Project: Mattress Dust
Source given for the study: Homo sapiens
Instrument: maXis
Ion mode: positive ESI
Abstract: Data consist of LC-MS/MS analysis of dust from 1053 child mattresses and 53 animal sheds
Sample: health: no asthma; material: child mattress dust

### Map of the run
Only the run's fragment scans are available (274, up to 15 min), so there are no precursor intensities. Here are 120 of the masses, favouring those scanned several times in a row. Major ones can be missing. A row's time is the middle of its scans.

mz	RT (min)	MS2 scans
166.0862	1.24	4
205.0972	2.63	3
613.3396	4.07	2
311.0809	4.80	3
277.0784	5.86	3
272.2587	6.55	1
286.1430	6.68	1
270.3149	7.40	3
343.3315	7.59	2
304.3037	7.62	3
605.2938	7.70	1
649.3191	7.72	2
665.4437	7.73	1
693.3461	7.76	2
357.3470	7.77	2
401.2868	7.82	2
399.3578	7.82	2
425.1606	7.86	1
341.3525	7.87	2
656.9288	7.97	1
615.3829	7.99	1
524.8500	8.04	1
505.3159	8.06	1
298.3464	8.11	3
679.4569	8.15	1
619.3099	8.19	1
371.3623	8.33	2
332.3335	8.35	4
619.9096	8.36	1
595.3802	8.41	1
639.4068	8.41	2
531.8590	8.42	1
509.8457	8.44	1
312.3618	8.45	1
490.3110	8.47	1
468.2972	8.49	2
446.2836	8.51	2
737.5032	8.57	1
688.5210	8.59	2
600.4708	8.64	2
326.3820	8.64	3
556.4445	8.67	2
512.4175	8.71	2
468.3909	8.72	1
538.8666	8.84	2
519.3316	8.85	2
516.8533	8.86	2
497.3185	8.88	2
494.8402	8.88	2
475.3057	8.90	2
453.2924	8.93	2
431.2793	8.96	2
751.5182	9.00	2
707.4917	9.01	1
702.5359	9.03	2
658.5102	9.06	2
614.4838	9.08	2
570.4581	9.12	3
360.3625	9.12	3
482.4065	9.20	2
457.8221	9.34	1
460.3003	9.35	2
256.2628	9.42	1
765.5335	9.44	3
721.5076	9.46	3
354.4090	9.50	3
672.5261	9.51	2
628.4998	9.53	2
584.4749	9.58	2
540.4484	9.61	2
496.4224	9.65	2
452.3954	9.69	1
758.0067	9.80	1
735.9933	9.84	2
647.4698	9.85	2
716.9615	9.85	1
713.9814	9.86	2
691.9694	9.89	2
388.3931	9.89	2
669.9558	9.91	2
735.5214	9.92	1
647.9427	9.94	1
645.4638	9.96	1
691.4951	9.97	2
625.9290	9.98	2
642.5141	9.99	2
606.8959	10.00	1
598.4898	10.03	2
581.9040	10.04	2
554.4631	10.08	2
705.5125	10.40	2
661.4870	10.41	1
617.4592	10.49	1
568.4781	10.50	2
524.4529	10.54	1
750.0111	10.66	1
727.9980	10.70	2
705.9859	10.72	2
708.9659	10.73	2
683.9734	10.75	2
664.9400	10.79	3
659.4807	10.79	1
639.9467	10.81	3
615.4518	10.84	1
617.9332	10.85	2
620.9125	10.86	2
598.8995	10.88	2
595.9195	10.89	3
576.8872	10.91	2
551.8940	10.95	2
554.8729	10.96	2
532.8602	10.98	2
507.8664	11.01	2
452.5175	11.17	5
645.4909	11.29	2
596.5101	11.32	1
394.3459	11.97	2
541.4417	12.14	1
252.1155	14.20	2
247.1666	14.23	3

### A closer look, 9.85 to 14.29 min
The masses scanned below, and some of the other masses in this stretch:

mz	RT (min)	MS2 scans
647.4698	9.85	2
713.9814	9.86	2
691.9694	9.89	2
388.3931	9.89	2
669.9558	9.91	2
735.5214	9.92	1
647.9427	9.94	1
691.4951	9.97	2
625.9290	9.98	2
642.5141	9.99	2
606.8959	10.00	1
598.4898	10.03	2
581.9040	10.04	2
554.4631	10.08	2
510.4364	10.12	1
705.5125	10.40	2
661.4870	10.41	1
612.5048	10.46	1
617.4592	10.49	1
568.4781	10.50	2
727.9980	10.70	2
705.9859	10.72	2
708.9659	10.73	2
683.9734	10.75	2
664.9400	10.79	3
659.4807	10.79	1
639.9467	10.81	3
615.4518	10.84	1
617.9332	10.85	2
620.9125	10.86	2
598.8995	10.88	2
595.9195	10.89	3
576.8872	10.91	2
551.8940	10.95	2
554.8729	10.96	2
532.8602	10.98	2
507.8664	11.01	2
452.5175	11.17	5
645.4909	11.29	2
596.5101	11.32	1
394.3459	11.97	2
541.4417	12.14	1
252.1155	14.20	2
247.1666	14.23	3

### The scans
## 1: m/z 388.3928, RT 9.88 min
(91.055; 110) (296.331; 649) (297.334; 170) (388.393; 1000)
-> [M]+ of C27H50N: N-Benzyldimethylstearyl ammonium, CCCCCCCCCCCCCCCCCC[N+](C)(C)Cc1ccccc1, or an isomer much like it. Class: Benzene and substituted derivatives.
Fragment ions:
- 388.393: C27H50N+ precursor
- 296.331: C20H42N+ (loss of C7H8)
- 91.055: C7H7+

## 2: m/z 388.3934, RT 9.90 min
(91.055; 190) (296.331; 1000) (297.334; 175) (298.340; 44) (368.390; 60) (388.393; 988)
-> [M]+ of C27H50N: N-Benzyldimethylstearyl ammonium, CCCCCCCCCCCCCCCCCC[N+](C)(C)Cc1ccccc1, or an isomer much like it. Class: Benzene and substituted derivatives.
Fragment ions:
- 388.393: C27H50N+ precursor
- 296.331: C20H42N+ (loss of C7H8)
- 91.055: C7H7+

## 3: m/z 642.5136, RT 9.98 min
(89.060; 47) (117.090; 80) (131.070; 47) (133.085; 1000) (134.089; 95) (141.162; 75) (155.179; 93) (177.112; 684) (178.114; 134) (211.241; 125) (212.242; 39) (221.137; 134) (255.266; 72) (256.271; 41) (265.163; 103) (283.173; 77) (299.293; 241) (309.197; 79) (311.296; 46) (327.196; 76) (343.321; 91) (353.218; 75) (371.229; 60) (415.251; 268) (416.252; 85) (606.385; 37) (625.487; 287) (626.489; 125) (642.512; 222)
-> Likely formula C33H68O10 ([M+NH4]+, ion C33H72NO10+). Class: Organooxygen compounds.
Fragment ions:
- 642.512: C33H72NO10+ precursor
- 625.487: C33H69O10+ (loss of NH3)
- 415.251: C18H39O10+
- 371.229: C16H35O9+
- 353.218: C16H33O8+
- 343.321: C21H43O3+
- 311.296: C20H39O2+
- 299.293: C19H39O2+
- 283.173: C12H27O7+
- 265.163: C12H25O6+
- 255.266: C17H35O+
- 211.241: C15H31+
- 155.179: C11H23+
- 141.162: C10H21+
- 131.070: C6H11O3+
- 117.090: C6H13O2+
- 89.060: C4H9O2+
Candidates for C33H68O10 [M+NH4]+, with the chance of each:
- CCCCCCCCCCCCCCCOCCOCCOCCOCCOCCOCCOCCOCCOCCO, p=0.45
- not listed, p=0.55

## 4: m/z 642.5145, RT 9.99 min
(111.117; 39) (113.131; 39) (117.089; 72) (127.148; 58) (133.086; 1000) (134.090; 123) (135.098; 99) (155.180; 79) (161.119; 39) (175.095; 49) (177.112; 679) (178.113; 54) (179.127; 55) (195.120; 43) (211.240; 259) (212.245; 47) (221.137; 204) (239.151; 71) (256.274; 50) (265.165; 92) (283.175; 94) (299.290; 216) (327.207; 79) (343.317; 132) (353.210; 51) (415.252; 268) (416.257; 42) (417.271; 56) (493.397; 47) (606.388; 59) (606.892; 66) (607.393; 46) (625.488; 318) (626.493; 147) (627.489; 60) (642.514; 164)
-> Likely formula C33H68O10 ([M+NH4]+, ion C33H72NO10+).
Fragment ions:
- 642.514: C33H72NO10+ precursor
- 625.488: C33H69O10+ (loss of NH3)
- 415.252: C18H39O10+
- 343.317: C21H43O3+
- 283.175: C12H27O7+
- 265.165: C12H25O6+
- 211.240: C15H31+
- 179.127: C8H19O4+
- 175.095: C8H15O4+
- 155.180: C11H23+
- 127.148: C9H19+
- 117.089: C6H13O2+
Candidates for C33H68O10 [M+NH4]+, with the chance of each:
- CCCCCCCCCCCCCCCOCCOCCOCCOCCOCCOCCOCCOCCOCCO, p=0.45
- not listed, p=0.55

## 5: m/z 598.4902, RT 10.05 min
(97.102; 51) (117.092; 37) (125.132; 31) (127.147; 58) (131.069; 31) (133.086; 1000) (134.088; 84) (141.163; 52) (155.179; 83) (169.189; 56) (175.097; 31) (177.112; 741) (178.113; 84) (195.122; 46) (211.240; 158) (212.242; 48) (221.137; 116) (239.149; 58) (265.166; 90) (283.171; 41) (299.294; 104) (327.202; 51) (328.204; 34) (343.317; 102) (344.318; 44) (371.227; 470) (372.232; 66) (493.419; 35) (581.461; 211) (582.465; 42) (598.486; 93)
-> [M+NH4]+ of C31H64O9; a weak lead is CCCCCCCCCCCCCCCOCCOCCOCCOCCOCCOCCOCCOCCO or something close to it.
Fragment ions:
- 598.486: C31H68NO9+ precursor
- 581.461: C31H65O9+ (loss of NH3)
- 371.227: C16H35O9+
- 327.202: C14H31O8+
- 299.294: C19H39O2+
- 265.166: C12H25O6+
- 239.149: C10H23O6+
- 211.240: C15H31+
- 195.122: C8H19O5+
- 155.179: C11H23+
- 141.163: C10H21+
- 127.147: C9H19+
- 97.102: C7H13+
Candidates for C31H64O9 [M+NH4]+, with the chance of each:
- CCCCCCCCCCCCCCCOCCOCCOCCOCCOCCOCCOCCOCCO, p=0.41
- not listed, p=0.59

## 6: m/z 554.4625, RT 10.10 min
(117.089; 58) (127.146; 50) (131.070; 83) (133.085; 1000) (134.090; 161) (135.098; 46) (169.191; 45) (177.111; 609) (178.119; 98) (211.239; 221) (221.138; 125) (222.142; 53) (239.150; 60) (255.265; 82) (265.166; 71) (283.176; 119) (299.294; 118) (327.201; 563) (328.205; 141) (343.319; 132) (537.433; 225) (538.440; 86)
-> [M+NH4]+ of C29H60O8; a weak lead is CCCCCCCCCCCCCCCOCCOCCOCCOCCOCCOCCOCCO or something close to it. Class: Organooxygen compounds.
Fragment ions:
- 537.433: C29H61O8+ (loss of NH3)
- 327.201: C14H31O8+
- 299.294: C19H39O2+
- 283.176: C12H27O7+
- 265.166: C12H25O6+
- 239.150: C10H23O6+
- 131.070: C6H11O3+
- 127.146: C9H19+
- 117.089: C6H13O2+

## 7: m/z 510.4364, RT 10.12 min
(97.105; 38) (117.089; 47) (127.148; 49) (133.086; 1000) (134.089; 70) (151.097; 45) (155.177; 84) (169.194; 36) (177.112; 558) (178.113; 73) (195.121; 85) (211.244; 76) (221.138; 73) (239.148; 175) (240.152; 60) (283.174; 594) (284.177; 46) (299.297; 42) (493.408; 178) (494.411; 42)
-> Likely formula C27H56O7 ([M+NH4]+, ion C27H60NO7+).
Fragment ions:
- 493.408: C27H57O7+ (loss of NH3)
- 283.174: C12H27O7+
- 239.148: C10H23O6+
- 195.121: C8H19O5+
- 151.097: C6H15O4+
- 127.148: C9H19+
- 117.089: C6H13O2+
Candidates for C27H56O7 [M+NH4]+, with the chance of each:
- CCCCCCCCCCCCCCCOCCOCCOCCOCCOCCOCCO, p=0.45
- not listed, p=0.55

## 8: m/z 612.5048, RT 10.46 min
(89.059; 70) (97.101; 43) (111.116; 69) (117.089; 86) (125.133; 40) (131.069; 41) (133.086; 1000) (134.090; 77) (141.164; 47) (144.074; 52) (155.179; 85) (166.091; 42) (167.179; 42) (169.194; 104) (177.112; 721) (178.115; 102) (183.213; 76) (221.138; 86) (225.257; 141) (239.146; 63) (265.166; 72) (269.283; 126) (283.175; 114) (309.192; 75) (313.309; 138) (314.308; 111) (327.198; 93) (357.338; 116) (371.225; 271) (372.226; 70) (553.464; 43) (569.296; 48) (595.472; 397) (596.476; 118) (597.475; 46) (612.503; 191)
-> Likely formula C32H66O9 ([M+NH4]+, ion C32H70NO9+). Class: Organooxygen compounds.
Fragment ions:
- 612.503: C32H70NO9+ precursor
- 595.472: C32H67O9+ (loss of NH3)
- 371.225: C16H35O9+
- 314.308: C19H40NO2+
- 313.309: C20H41O2+
- 309.192: C14H29O7+
- 283.175: C12H27O7+
- 269.283: C18H37O+
- 265.166: C12H25O6+
- 239.146: C10H23O6+
- 225.257: C16H33+
- 183.213: C13H27+
- 169.194: C12H25+
- 167.179: C12H23+
- 155.179: C11H23+
- 141.164: C10H21+
- 131.069: C6H11O3+
- 117.089: C6H13O2+
- 111.116: C8H15+
- 97.101: C7H13+
Candidates for C32H66O9 [M+NH4]+, with the chance of each:
- CCCCCCCCCCCCCCCCOCCOCCOCCOCCOCCOCCOCCOCCO, p=0.48
- not listed, p=0.52

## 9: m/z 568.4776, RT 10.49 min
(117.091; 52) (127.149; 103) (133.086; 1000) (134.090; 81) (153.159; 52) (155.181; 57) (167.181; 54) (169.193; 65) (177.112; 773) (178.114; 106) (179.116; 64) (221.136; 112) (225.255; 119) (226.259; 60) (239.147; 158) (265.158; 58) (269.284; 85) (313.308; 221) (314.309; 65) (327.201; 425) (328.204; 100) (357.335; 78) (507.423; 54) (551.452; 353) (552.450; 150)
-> Likely formula C30H62O8 ([M+NH4]+, ion C30H66NO8+). Class: Organooxygen compounds.
Fragment ions:
- 552.450: C29H62NO8+ (loss of CH4)
- 551.452: C30H63O8+ (loss of NH3)
- 507.423: C28H59O7+ (loss of C2H7NO)
- 327.201: C14H31O8+
- 269.284: C18H37O+
- 239.147: C10H23O6+
- 225.255: C16H33+
- 169.193: C12H25+
- 167.181: C12H23+
- 155.181: C11H23+
- 127.149: C9H19+
- 117.091: C6H13O2+
Candidates for C30H62O8 [M+NH4]+, with the chance of each:
- CCCCCCCCCCCCCCCCOCCOCCOCCOCCOCCOCCOCCO, p=0.48
- not listed, p=0.52

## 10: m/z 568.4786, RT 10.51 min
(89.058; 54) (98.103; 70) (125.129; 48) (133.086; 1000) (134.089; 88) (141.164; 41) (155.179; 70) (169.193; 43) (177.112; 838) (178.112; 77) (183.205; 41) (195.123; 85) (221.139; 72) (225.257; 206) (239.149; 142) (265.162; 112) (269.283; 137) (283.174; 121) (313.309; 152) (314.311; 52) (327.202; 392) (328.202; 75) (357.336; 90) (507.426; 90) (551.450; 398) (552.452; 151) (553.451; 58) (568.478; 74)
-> Likely formula C30H62O8 ([M+NH4]+, ion C30H66NO8+). Class: Organooxygen compounds.
Fragment ions:
- 568.478: C30H66NO8+ precursor
- 551.450: C30H63O8+ (loss of NH3)
- 507.426: C28H59O7+ (loss of C2H7NO)
- 327.202: C14H31O8+
- 283.174: C12H27O7+
- 269.283: C18H37O+
- 265.162: C12H25O6+
- 239.149: C10H23O6+
- 225.257: C16H33+
- 195.123: C8H19O5+
- 155.179: C11H23+
- 141.164: C10H21+
Candidates for C30H62O8 [M+NH4]+, with the chance of each:
- CCCCCCCCCCCCCCCCOCCOCCOCCOCCOCCOCCOCCO, p=0.48
- not listed, p=0.52

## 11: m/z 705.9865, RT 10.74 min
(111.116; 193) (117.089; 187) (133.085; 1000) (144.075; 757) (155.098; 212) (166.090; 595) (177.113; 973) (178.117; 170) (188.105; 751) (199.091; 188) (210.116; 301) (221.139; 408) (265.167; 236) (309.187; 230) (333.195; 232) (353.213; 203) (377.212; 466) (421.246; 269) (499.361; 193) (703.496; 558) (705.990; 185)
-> By mass alone: 111.116 C8H15+.

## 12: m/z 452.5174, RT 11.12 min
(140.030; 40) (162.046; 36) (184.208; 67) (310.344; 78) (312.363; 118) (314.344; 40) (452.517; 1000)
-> Likely formula C31H66N ([M]+, ion C31H66N+). Class: Organonitrogen compounds.
Fragment ions:
- 452.517: C31H66N+ precursor
- 312.363: C21H46N+
- 310.344: C21H44N+
Candidates for C31H66N [M]+, with the chance of each:
- tris-decyl(methyl)azanium, CCCCCCCCCC[N+](C)(CCCCCCCCCC)CCCCCCCCCC, p=0.47
- decyl-dimethyl-nonadecylazanium, CCCCCCCCCCCCCCCCCCC[N+](C)(C)CCCCCCCCCC, p=0.05
- not listed, p=0.48

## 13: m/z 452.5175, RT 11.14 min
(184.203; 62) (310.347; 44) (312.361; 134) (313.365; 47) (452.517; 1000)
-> [M]+ of C31H66N; a weak lead is tris-decyl(methyl)azanium, CCCCCCCCCC[N+](C)(CCCCCCCCCC)CCCCCCCCCC or something close to it.
Fragment ions:
- 452.517: C31H66N+ precursor
- 312.361: C21H46N+
- 310.347: C21H44N+

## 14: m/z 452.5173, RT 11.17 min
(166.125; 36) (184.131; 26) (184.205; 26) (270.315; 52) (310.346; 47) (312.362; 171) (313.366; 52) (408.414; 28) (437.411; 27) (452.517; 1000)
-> [M]+ of C31H66N; a weak lead is tris-decyl(methyl)azanium, CCCCCCCCCC[N+](C)(CCCCCCCCCC)CCCCCCCCCC or something close to it. Class: Organonitrogen compounds.
Fragment ions:
- 452.517: C31H66N+ precursor
- 312.362: C21H46N+
- 310.346: C21H44N+
- 270.315: C18H40N+
- 184.205: C12H26N+
Candidates for C31H66N [M]+, with the chance of each:
- tris-decyl(methyl)azanium, CCCCCCCCCC[N+](C)(CCCCCCCCCC)CCCCCCCCCC, p=0.40
- decyl-dimethyl-nonadecylazanium, CCCCCCCCCCCCCCCCCCC[N+](C)(C)CCCCCCCCCC, p=0.11
- not listed, p=0.49

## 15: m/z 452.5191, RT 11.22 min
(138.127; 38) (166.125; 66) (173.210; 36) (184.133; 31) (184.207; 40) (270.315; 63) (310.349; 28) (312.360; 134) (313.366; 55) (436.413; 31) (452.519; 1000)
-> Likely formula C31H66N ([M]+, ion C31H66N+). Class: Organonitrogen compounds.
Fragment ions:
- 452.519: C31H66N+ precursor
- 312.360: C21H46N+
- 310.349: C21H44N+
- 270.315: C18H40N+
- 184.207: C12H26N+
Candidates for C31H66N [M]+, with the chance of each:
- tris-decyl(methyl)azanium, CCCCCCCCCC[N+](C)(CCCCCCCCCC)CCCCCCCCCC, p=0.40
- decyl-dimethyl-nonadecylazanium, CCCCCCCCCCCCCCCCCCC[N+](C)(C)CCCCCCCCCC, p=0.11
- not listed, p=0.49

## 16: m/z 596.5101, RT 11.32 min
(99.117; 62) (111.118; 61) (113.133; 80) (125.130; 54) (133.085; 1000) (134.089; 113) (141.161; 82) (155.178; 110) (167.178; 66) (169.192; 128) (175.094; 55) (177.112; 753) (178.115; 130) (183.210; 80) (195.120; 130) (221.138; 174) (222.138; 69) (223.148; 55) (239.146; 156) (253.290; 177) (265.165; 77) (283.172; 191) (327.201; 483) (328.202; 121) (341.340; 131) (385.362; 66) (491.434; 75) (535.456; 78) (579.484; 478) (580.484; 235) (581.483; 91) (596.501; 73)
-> The ion is C32H70NO8+. Class: Organooxygen compounds.
Fragment ions:
- 580.484: C31H66NO8+ (loss of CH4)
- 579.484: C32H67O8+ (loss of NH3)
- 535.456: C30H63O7+ (loss of C2H7NO)
- 491.434: C28H59O6+
- 327.201: C14H31O8+
- 265.165: C12H25O6+
- 253.290: C18H37+
- 239.146: C10H23O6+
- 223.148: C17H19+
- 183.210: C13H27+
- 167.178: C12H23+
- 155.178: C11H23+
- 125.130: C9H17+
- 113.133: C8H17+
- 111.118: C8H15+
- 99.117: C7H15+

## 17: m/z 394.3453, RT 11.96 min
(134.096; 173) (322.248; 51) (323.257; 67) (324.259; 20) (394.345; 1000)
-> [M+H]+ of C28H43N, probably DODPA, CC(C)(C)CC(C)(C)c1ccc(Nc2ccc(C(C)(C)CC(C)(C)C)cc2)cc1.
Fragment ions:
- 394.345: C28H44N+ precursor
- 134.096: C9H12N+
Candidates for C28H43N [M+H]+, with the chance of each:
- DODPA, CC(C)(C)CC(C)(C)c1ccc(Nc2ccc(C(C)(C)CC(C)(C)C)cc2)cc1, p=0.71
- CCCCCC(C)(C)c1ccc(Nc2ccc(C(C)(C)CCCCC)cc2)cc1, p=0.12
- CCC(C)(C)C(C)(C)c1ccc(Nc2ccc(C(C)(C)C(C)(C)CC)cc2)cc1, p=0.04
- not listed, p=0.13

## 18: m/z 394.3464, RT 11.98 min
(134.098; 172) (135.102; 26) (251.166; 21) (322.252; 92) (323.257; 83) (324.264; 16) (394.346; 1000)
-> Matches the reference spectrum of DODPA. Formula C28H43N, ion [M+H]+, structure CC(C)(C)CC(C)(C)c1ccc(Nc2ccc(C(C)(C)CC(C)(C)C)cc2)cc1.
Fragment ions:
- 394.346: C28H44N+ precursor
- 322.252: C23H32N+ from *C(C)(C)c1ccc(Nc2ccc(C(C)(C)CC(C)(C)C)cc2)cc1
- 134.098: C9H12N+

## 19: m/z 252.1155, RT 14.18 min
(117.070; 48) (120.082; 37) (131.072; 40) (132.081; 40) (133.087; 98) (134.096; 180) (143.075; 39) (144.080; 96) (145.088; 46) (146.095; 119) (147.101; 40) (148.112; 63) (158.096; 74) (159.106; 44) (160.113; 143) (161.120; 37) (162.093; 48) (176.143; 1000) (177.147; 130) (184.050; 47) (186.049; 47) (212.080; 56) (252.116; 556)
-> Tentative formulas, best first: C12H18N3OS+ 0.30; C14H19ClNO+ 0.15.

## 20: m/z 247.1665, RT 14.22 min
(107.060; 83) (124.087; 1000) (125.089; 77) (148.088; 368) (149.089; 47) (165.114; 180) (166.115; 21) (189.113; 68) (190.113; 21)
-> Tentative composition C12H19N6+.
Fragment ions:
- 189.113: C10H13N4+ (loss of C2H6N2)
- 165.114: C8H13N4+ (loss of C4H6N2)
- 148.088: C8H10N3+ (loss of C4H9N3)
- 124.087: C6H10N3+
- 107.060: C6H7N2+

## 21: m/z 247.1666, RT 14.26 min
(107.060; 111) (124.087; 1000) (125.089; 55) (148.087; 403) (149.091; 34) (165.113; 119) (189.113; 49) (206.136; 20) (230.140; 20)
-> Tentative composition C12H19N6+.
Fragment ions:
- 189.113: C10H13N4+ (loss of C2H6N2)
- 165.113: C8H13N4+ (loss of C4H6N2)
- 148.087: C8H10N3+ (loss of C4H9N3)
- 124.087: C6H10N3+
- 107.060: C6H7N2+

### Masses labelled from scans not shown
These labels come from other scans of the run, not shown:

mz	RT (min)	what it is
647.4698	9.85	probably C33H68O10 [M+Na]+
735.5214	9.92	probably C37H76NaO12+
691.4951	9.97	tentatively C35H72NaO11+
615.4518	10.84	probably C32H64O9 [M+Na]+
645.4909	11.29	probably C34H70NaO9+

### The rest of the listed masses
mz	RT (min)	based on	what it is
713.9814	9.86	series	probably an ethoxylated polymer, in a series 44.026 Da apart in neutral mass
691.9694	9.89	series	probably an ethoxylated polymer, in a series 44.026 Da apart in neutral mass
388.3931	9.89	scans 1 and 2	N-Benzyldimethylstearyl ammonium or an isomer, C27H50N [M]+, usually a lab contaminant
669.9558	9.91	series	probably an ethoxylated polymer, in a series 44.026 Da apart in neutral mass
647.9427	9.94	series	probably an ethoxylated polymer, in a series 44.026 Da apart in neutral mass
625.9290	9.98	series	probably an ethoxylated polymer, in a series 44.026 Da apart in neutral mass
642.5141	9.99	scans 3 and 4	probably C33H68O10 [M+NH4]+
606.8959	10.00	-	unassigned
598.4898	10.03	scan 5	tentatively CCCCCCCCCCCCCCCOCCOCCOCCOCCOCCOCCOCCOCCO or an isomer, C31H64O9 [M+NH4]+, usually a lab contaminant
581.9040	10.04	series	probably an ethoxylated polymer, in a series 44.026 Da apart in neutral mass
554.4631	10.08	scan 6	tentatively CCCCCCCCCCCCCCCOCCOCCOCCOCCOCCOCCOCCO or an isomer, C29H60O8 [M+NH4]+, usually a lab contaminant
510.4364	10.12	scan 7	probably C27H56O7 [M+NH4]+
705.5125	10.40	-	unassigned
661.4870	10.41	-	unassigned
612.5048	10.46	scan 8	probably C32H66O9 [M+NH4]+
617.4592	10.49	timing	probably [M+Na]+ of the molecule that gives 612.5048 (C32H66O9)
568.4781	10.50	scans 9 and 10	probably C30H62O8 [M+NH4]+
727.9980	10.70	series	probably an ethoxylated polymer, in a series 44.026 Da apart in neutral mass
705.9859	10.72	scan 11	unassigned
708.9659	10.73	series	probably an ethoxylated polymer, in a series 44.026 Da apart in neutral mass
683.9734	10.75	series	probably an ethoxylated polymer, in a series 44.026 Da apart in neutral mass
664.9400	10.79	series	probably an ethoxylated polymer, in a series 44.026 Da apart in neutral mass
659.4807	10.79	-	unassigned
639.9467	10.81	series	probably an ethoxylated polymer, in a series 44.026 Da apart in neutral mass
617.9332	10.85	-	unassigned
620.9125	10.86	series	probably an ethoxylated polymer, in a series 44.026 Da apart in neutral mass
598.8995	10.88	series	probably an ethoxylated polymer, in a series 44.026 Da apart in neutral mass
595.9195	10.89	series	probably an ethoxylated polymer, in a series 44.026 Da apart in neutral mass
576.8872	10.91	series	probably an ethoxylated polymer, in a series 44.026 Da apart in neutral mass
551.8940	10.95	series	probably an ethoxylated polymer, in a series 44.026 Da apart in neutral mass
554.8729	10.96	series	probably an ethoxylated polymer, in a series 44.026 Da apart in neutral mass
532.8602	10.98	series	probably an ethoxylated polymer, in a series 44.026 Da apart in neutral mass
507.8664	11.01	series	probably an ethoxylated polymer, in a series 44.026 Da apart in neutral mass
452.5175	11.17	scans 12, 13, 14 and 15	tentatively tris-decyl(methyl)azanium or an isomer, C31H66N [M]+, usually a lab contaminant
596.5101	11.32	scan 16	C32H70NO8+
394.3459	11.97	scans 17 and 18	likely DODPA, C28H43N [M+H]+, usually a lab contaminant
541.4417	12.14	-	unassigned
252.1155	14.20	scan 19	unassigned
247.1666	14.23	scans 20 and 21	tentatively C12H19N6+

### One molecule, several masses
- At 10.46 min, 2 masses probably come from one molecule, C32H66O9: 612.5048 [M+NH4]+ and 617.4592 [M+Na]+.